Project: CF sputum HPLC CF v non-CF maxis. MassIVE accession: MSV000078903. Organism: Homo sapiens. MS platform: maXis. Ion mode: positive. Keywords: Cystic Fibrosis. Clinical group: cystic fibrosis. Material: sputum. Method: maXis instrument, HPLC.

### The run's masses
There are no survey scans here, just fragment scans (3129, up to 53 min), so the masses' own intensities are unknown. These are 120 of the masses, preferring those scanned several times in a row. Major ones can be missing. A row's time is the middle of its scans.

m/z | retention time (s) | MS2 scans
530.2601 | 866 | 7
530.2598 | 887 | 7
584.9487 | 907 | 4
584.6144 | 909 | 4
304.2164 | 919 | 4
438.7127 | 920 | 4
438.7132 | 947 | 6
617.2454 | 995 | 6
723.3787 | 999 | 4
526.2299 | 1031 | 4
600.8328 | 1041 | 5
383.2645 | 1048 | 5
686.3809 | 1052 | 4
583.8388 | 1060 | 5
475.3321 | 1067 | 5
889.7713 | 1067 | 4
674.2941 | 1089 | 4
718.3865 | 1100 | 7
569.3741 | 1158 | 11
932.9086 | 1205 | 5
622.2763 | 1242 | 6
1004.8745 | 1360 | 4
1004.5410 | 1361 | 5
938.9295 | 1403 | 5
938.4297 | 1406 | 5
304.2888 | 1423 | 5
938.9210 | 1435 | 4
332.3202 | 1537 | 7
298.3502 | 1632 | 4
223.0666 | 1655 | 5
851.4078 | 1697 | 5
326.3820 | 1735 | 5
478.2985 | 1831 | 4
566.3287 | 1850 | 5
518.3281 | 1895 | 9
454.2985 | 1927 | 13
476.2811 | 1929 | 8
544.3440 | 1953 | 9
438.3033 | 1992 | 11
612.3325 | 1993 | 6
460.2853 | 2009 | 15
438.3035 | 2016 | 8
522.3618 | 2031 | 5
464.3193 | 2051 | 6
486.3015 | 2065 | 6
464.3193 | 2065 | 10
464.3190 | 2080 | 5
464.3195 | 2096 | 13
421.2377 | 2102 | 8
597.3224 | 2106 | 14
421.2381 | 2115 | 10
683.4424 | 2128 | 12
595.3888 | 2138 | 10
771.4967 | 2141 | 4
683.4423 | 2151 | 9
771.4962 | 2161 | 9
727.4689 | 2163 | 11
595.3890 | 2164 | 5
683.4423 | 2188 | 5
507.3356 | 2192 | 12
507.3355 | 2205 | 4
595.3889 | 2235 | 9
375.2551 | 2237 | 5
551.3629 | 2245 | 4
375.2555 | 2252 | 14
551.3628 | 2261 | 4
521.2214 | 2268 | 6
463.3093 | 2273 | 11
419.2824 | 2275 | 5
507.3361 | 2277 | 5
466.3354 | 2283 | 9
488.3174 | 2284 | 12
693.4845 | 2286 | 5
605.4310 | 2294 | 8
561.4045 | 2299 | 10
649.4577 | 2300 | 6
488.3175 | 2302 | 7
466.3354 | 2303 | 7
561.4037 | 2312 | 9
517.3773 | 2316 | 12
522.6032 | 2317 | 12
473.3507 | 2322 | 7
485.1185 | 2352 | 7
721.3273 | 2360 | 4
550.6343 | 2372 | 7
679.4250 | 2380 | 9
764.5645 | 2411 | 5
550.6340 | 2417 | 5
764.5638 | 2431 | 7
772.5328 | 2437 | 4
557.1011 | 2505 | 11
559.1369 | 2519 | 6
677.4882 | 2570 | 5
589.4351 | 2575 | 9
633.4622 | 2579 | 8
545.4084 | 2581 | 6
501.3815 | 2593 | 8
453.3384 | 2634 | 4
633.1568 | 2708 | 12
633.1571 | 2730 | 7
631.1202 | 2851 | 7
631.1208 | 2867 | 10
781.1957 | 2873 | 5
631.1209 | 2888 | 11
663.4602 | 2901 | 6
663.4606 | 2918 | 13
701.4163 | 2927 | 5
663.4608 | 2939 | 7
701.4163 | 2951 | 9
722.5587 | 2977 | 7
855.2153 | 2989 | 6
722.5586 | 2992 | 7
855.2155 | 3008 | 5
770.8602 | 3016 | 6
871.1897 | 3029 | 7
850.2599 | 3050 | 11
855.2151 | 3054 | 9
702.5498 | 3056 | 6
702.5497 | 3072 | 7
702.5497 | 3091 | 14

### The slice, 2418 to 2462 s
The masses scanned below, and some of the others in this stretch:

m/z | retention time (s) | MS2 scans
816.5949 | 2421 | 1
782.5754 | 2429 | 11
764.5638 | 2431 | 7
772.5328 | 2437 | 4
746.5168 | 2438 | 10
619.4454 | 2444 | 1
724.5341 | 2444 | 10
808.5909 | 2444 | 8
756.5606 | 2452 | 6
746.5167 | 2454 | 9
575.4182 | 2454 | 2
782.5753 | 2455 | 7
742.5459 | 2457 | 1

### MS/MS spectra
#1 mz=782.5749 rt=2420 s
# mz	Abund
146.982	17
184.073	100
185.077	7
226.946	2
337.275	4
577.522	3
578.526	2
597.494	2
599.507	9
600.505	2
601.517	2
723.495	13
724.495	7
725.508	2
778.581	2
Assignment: Ion formula C42H82NNaO8P+; adduct and structure open. Estimated probability 0.97. Class: Glycerophospholipids.
Peak formulas, by exact mass:
m/z 723.495 C39H73NaO8P+ (C3H9N lost)

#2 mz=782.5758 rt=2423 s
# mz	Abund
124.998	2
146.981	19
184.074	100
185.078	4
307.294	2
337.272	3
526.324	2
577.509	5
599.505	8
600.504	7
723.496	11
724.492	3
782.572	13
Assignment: Ion formula C42H82NNaO8P+; adduct and structure open. Estimated probability 0.97.
Peak formulas, by exact mass:
m/z 146.981 C2H5NaO4P+
m/z 723.496 C39H73NaO8P+ (C3H9N lost)
m/z 782.572 C42H82NNaO8P+ (precursor)

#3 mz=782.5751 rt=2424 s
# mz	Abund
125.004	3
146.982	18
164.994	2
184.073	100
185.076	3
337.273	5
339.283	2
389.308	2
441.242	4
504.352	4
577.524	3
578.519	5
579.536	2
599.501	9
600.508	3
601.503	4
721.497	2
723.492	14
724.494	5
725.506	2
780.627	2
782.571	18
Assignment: Ion formula C42H82NNaO8P+; adduct and structure open. Estimated probability 0.97. Class: Glycerophospholipids.
Peak formulas, by exact mass:
m/z 723.492 C39H73NaO8P+ (C3H9N lost)
m/z 782.571 C42H82NNaO8P+ (precursor)

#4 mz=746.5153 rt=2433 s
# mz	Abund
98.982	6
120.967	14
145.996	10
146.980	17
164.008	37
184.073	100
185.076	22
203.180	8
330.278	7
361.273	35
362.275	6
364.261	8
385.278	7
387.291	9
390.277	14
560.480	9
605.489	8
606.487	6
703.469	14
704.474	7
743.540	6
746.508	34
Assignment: Ion formula C41H74NNaO7P+; adduct and structure open. Estimated probability 0.90. Class: Glycerophospholipids. Another ion of the same compound would help confirm this.
Peak formulas, by exact mass:
m/z 120.967 C2H2O4P+
m/z 145.996 C2H6NNaO3P+
m/z 146.980 C2H5NaO4P+
m/z 203.180 C15H23+
m/z 703.469 C39H69NaO7P+ (C2H5N lost)
m/z 746.508 C41H74NNaO7P+ (precursor)

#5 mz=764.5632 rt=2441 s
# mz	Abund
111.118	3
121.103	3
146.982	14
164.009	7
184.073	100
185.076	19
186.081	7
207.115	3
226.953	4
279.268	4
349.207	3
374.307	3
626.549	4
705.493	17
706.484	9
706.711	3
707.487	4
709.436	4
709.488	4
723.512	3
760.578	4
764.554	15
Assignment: Tentative composition C42H80NNaO7P+. Estimated probability 0.64.

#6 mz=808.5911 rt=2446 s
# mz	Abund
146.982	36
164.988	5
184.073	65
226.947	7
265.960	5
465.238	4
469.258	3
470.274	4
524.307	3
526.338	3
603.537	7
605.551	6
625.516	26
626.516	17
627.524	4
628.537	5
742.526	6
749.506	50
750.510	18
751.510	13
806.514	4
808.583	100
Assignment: Likely the lipid PC 38:5 (C46H82NO8P, [M+H]+). A better scan would help confirm this. Estimated probability 0.87.
Peak formulas, by exact mass:
m/z 146.982 C4H4O4P+
m/z 465.238 C25H38O6P+
m/z 524.307 C28H47NO6P+
m/z 603.537 C39H71O4+
m/z 605.551 C39H73O4+
m/z 749.506 C43H74O8P+ (C3H9N lost)
m/z 808.583 C46H83NO8P+ (precursor)

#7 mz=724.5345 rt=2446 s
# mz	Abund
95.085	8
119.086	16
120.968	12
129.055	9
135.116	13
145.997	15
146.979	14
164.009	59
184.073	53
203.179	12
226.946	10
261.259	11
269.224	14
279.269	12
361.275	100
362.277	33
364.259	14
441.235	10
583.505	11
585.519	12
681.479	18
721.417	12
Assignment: Likely formula C41H74NO7P ([M+H]+, ion C41H75NO7P+). Estimated probability 0.95.
Peak formulas, by exact mass:
m/z 95.085 C7H11+
m/z 119.086 C9H11+
m/z 120.968 C2H2O4P+
m/z 129.055 C6H9O3+
m/z 135.116 C10H15+
m/z 164.009 C4H7NO4P+
m/z 184.073 C5H15NO4P+
m/z 203.179 C15H23+
m/z 261.259 C19H33+
m/z 269.224 C20H29+
m/z 279.269 C19H35O+
m/z 441.235 C23H38O6P+
m/z 583.505 C39H67O3+
m/z 681.479 C39H70O7P+ (C2H5N lost)

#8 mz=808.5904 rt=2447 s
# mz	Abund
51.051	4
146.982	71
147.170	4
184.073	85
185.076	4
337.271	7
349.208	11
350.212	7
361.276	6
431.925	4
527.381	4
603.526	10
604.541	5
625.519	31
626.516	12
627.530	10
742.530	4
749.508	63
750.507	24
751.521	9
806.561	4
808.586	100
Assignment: Likely the lipid PC 38:5 (C46H82NO8P, [M+H]+). A better scan would help confirm this. Estimated probability 0.87.
Peak formulas, by exact mass:
m/z 146.982 C4H4O4P+
m/z 337.271 C21H37O3+
m/z 527.381 C30H56O5P+
m/z 742.530 C41H77NO8P+ (C5H6 lost)
m/z 749.508 C43H74O8P+ (C3H9N lost)
m/z 750.507 C42H73NO8P+ (C4H10 lost)
m/z 751.521 C43H76O8P+ (C3H7N lost)
m/z 808.586 C46H83NO8P+ (precursor)

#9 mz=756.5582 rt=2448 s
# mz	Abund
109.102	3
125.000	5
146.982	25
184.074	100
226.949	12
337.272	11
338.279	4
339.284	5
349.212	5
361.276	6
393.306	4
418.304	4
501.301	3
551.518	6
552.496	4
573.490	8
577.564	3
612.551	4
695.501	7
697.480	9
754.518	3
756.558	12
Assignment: Likely formula C42H78NO8P ([M+H]+, ion C42H79NO8P+). Estimated probability 0.83.
Peak formulas, by exact mass:
m/z 125.000 C2H6O4P+
m/z 146.982 C4H4O4P+
m/z 337.272 C21H37O3+
m/z 338.279 C17H41NO3P+
m/z 551.518 C39H67O+
m/z 573.490 C37H65O4+
m/z 695.501 C40H72O7P+ (C2H7NO lost)
m/z 697.480 C39H70O8P+ (C3H9N lost)
m/z 756.558 C42H79NO8P+ (precursor)

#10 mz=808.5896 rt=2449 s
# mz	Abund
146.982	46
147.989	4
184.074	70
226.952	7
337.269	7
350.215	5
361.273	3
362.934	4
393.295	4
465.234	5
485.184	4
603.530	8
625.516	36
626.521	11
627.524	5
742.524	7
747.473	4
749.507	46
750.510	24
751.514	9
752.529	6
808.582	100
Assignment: Likely the lipid PC 38:5 (C46H82NO8P, [M+H]+). Estimated probability 0.88.
Peak formulas, by exact mass:
m/z 146.982 C4H4O4P+
m/z 337.269 C21H37O3+
m/z 361.273 C23H37O3+
m/z 749.507 C43H74O8P+ (C3H9N lost)
m/z 750.510 C42H73NO8P+ (C4H10 lost)
m/z 808.582 C46H83NO8P+ (precursor)

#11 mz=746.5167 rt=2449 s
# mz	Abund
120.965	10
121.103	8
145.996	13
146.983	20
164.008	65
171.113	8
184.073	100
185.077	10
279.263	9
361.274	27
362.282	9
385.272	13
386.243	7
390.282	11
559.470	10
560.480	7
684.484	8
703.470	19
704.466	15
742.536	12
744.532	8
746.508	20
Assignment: Tentative composition C41H74NNaO7P+. Another ion of the same compound would help confirm this. Estimated probability 0.84.
Peak formulas, by exact mass:
m/z 145.996 C2H6NNaO3P+
m/z 279.263 C17H36NaO+
m/z 703.470 C39H69NaO7P+ (C2H5N lost)
m/z 704.466 C38H68NNaO7P+ (C3H6 lost)
m/z 746.508 C41H74NNaO7P+ (precursor)

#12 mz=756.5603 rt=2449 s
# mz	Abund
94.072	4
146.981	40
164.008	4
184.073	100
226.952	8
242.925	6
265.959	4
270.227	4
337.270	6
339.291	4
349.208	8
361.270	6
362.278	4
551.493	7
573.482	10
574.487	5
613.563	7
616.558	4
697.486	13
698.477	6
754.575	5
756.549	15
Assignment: Likely formula C42H78NO8P ([M+H]+, ion C42H79NO8P+). A better scan would help confirm this. Estimated probability 0.77.
Peak formulas, by exact mass:
m/z 164.008 C4H7NO4P+
m/z 337.270 C21H37O3+
m/z 361.270 C23H37O3+
m/z 697.486 C39H70O8P+ (C3H9N lost)
m/z 698.477 C38H69NO8P+ (C4H10 lost)
m/z 756.549 C42H79NO8P+ (precursor)

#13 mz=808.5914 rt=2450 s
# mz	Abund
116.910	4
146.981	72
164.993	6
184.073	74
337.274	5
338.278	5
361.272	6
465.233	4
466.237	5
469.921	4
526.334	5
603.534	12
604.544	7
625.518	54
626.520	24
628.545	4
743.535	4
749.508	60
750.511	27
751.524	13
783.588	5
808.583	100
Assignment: Likely the lipid PC 38:5 (C46H82NO8P, [M+H]+). A better scan would help confirm this. Estimated probability 0.87.
Peak formulas, by exact mass:
m/z 164.993 C4H6O5P+
m/z 337.274 C21H37O3+
m/z 338.278 C17H41NO3P+
m/z 361.272 C23H37O3+
m/z 603.534 C39H71O4+
m/z 749.508 C43H74O8P+ (C3H9N lost)
m/z 751.524 C43H76O8P+ (C3H7N lost)
m/z 808.583 C46H83NO8P+ (precursor)

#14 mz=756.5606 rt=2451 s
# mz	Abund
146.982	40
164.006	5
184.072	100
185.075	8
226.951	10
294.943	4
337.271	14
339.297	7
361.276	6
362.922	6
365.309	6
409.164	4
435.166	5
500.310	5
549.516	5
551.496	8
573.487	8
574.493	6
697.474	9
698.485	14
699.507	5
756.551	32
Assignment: Likely formula C42H78NO8P ([M+H]+, ion C42H79NO8P+). A better scan would help confirm this. Estimated probability 0.73.
Peak formulas, by exact mass:
m/z 146.982 C4H4O4P+
m/z 184.072 C5H15NO4P+
m/z 337.271 C21H37O3+
m/z 500.310 C26H47NO6P+
m/z 573.487 C37H65O4+
m/z 697.474 C39H70O8P+ (C3H9N lost)
m/z 756.551 C42H79NO8P+ (precursor)

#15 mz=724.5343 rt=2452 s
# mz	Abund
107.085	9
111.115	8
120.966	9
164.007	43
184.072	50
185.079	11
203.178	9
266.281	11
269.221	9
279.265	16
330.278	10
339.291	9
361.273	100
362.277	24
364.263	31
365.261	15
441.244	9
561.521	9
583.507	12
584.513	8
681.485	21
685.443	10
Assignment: Likely formula C41H74NO7P ([M+H]+, ion C41H75NO7P+). Estimated probability 0.96.
Peak formulas, by exact mass:
m/z 107.085 C8H11+
m/z 111.115 C8H15+
m/z 120.966 C2H2O4P+
m/z 184.072 C5H15NO4P+
m/z 185.079 C9H13O4+
m/z 203.178 C15H23+
m/z 266.281 C18H36N+
m/z 279.265 C19H35O+
m/z 330.278 C22H36NO+
m/z 361.273 C23H37O3+
m/z 561.521 C37H69O3+
m/z 583.507 C39H67O3+
m/z 584.513 C35H71NO3P+
m/z 681.485 C39H70O7P+ (C2H5N lost)

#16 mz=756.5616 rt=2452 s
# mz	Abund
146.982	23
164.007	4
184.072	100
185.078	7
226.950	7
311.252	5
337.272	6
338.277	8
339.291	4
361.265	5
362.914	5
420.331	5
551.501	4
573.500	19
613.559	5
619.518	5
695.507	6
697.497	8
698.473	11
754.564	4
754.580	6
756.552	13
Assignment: Likely formula C42H78NO8P ([M+H]+, ion C42H79NO8P+). A better scan would help confirm this. Estimated probability 0.73.
Peak formulas, by exact mass:
m/z 146.982 C4H4O4P+
m/z 184.072 C5H15NO4P+
m/z 337.272 C21H37O3+
m/z 551.501 C35H67O4+
m/z 698.473 C38H69NO8P+ (C4H10 lost)
m/z 756.552 C42H79NO8P+ (precursor)

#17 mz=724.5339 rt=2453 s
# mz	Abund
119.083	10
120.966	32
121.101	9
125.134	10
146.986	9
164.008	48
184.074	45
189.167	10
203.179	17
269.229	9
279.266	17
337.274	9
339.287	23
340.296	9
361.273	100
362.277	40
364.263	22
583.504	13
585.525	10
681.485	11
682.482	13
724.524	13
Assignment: Likely formula C41H74NO7P ([M+H]+, ion C41H75NO7P+). Estimated probability 0.95.
Peak formulas, by exact mass:
m/z 120.966 C2H2O4P+
m/z 121.101 C9H13+
m/z 203.179 C15H23+
m/z 279.266 C19H35O+
m/z 337.274 C21H37O3+
m/z 339.287 C21H39O3+
m/z 361.273 C23H37O3+
m/z 583.504 C39H67O3+
m/z 585.525 C39H69O3+
m/z 681.485 C39H70O7P+ (C2H5N lost)
m/z 682.482 C38H69NO7P+ (C3H6 lost)
m/z 724.524 C41H75NO7P+ (precursor)

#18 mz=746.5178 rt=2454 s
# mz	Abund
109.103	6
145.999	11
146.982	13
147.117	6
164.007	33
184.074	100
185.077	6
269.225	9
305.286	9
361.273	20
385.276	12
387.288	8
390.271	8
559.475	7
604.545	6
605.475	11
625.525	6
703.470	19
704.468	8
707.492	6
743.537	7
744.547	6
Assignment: Tentative composition C41H74NNaO7P+. Another ion of the same compound would help confirm this. Estimated probability 0.78.
Peak formulas, by exact mass:
m/z 146.982 C2H5NaO4P+
m/z 147.117 C11H15+
m/z 164.007 C2H8NNaO4P+
m/z 305.286 C21H37O+
m/z 390.271 C18H42NNaO4P+
m/z 559.475 C36H63O4+
m/z 703.470 C39H69NaO7P+ (C2H5N lost)
m/z 704.468 C38H68NNaO7P+ (C3H6 lost)

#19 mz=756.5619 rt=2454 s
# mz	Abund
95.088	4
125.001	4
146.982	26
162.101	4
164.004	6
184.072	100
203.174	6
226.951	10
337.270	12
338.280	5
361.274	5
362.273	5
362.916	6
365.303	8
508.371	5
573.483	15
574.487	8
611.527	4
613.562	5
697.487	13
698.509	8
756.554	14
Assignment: Tentative composition C42H79NO8P+. A better scan would help confirm this. Estimated probability 0.72.
Peak formulas, by exact mass:
m/z 125.001 C2H6O4P+
m/z 146.982 C4H4O4P+
m/z 184.072 C5H15NO4P+
m/z 337.270 C21H37O3+
m/z 361.274 C23H37O3+
m/z 365.303 C23H41O3+
m/z 508.371 C26H55NO6P+
m/z 698.509 C39H73NO7P+ (C3H6O lost)
m/z 756.554 C42H79NO8P+ (precursor)

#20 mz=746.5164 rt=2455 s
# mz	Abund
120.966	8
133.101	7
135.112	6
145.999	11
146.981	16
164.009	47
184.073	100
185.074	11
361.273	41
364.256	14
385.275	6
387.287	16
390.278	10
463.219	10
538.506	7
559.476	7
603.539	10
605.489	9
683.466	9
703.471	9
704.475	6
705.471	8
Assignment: Tentative composition C41H74NNaO7P+. Estimated probability 0.85. Class: Glycerophospholipids. Another ion of the same compound would help confirm this.
Peak formulas, by exact mass:
m/z 133.101 C10H13+
m/z 146.981 C2H5NaO4P+
m/z 463.219 C23H37NaO6P+
m/z 559.476 C36H63O4+
m/z 603.539 C39H71O4+
m/z 703.471 C39H69NaO7P+ (C2H5N lost)

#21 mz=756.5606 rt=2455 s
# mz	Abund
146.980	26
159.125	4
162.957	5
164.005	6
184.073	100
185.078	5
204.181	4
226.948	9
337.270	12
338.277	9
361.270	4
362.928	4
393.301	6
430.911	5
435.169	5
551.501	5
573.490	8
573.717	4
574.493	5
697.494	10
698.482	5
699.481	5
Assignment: Likely formula C42H78NO8P ([M+H]+, ion C42H79NO8P+). Estimated probability 0.75.
Peak formulas, by exact mass:
m/z 184.073 C5H15NO4P+
m/z 337.270 C21H37O3+
m/z 361.270 C23H37O3+
m/z 393.301 C24H41O4+
m/z 551.501 C35H67O4+
m/z 573.490 C37H65O4+

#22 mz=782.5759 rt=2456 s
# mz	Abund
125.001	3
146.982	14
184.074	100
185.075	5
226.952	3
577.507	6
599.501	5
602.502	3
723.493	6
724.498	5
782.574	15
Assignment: Ion formula C42H82NNaO8P+; adduct and structure open. A better scan would help confirm this. Estimated probability 0.93.
Peak formulas, by exact mass:
m/z 146.982 C2H5NaO4P+
m/z 723.493 C39H73NaO8P+ (C3H9N lost)

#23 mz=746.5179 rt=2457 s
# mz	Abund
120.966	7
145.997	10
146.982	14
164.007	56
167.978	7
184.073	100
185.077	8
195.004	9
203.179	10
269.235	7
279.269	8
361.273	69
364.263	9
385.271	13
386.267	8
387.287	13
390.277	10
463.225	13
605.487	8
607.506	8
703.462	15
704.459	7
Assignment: Tentative composition C41H74NNaO7P+. Another ion of the same compound would help confirm this. Estimated probability 0.89.
Peak formulas, by exact mass:
m/z 145.997 C2H6NNaO3P+
m/z 164.007 C2H8NNaO4P+
m/z 279.269 C19H35O+
m/z 463.225 C23H37NaO6P+
m/z 605.487 C39H66NaO3+
m/z 703.462 C39H69NaO7P+ (C2H5N lost)
m/z 704.459 C38H68NNaO7P+ (C3H6 lost)

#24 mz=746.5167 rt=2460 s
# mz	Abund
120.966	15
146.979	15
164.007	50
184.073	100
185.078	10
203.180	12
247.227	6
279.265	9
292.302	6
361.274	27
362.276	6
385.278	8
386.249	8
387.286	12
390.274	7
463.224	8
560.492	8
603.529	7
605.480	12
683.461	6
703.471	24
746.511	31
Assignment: Tentative composition C41H74NNaO7P+. Another ion of the same compound would help confirm this. Estimated probability 0.88.
Peak formulas, by exact mass:
m/z 164.007 C2H8NNaO4P+
m/z 203.180 C15H23+
m/z 247.227 C14H31O3+
m/z 292.302 C20H38N+
m/z 463.224 C23H37NaO6P+
m/z 703.471 C39H69NaO7P+ (C2H5N lost)
m/z 746.511 C41H74NNaO7P+ (precursor)

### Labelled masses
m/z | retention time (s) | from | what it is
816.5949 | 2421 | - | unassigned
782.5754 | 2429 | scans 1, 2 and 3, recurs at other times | C42H82NNaO8P+ (perhaps background, or a peak's tail)
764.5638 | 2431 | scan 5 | tentatively C42H80NNaO7P+
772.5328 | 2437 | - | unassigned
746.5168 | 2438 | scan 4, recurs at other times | probably C41H74NNaO7P+ (perhaps background, or a peak's tail)
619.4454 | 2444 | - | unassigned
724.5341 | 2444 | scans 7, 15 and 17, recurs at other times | probably C41H74NO7P [M+H]+ (perhaps background, or a peak's tail)
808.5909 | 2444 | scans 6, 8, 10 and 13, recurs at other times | likely PC 38:5, C46H82NO8P [M+H]+ (perhaps background, or a peak's tail)
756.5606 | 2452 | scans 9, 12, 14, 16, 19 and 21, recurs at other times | probably C42H78NO8P [M+H]+ (perhaps background, or a peak's tail)
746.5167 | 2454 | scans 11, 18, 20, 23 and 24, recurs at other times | tentatively C41H74NNaO7P+ (perhaps background, or a peak's tail)
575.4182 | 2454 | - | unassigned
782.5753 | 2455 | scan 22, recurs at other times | probably C42H82NNaO8P+ (perhaps background, or a peak's tail)
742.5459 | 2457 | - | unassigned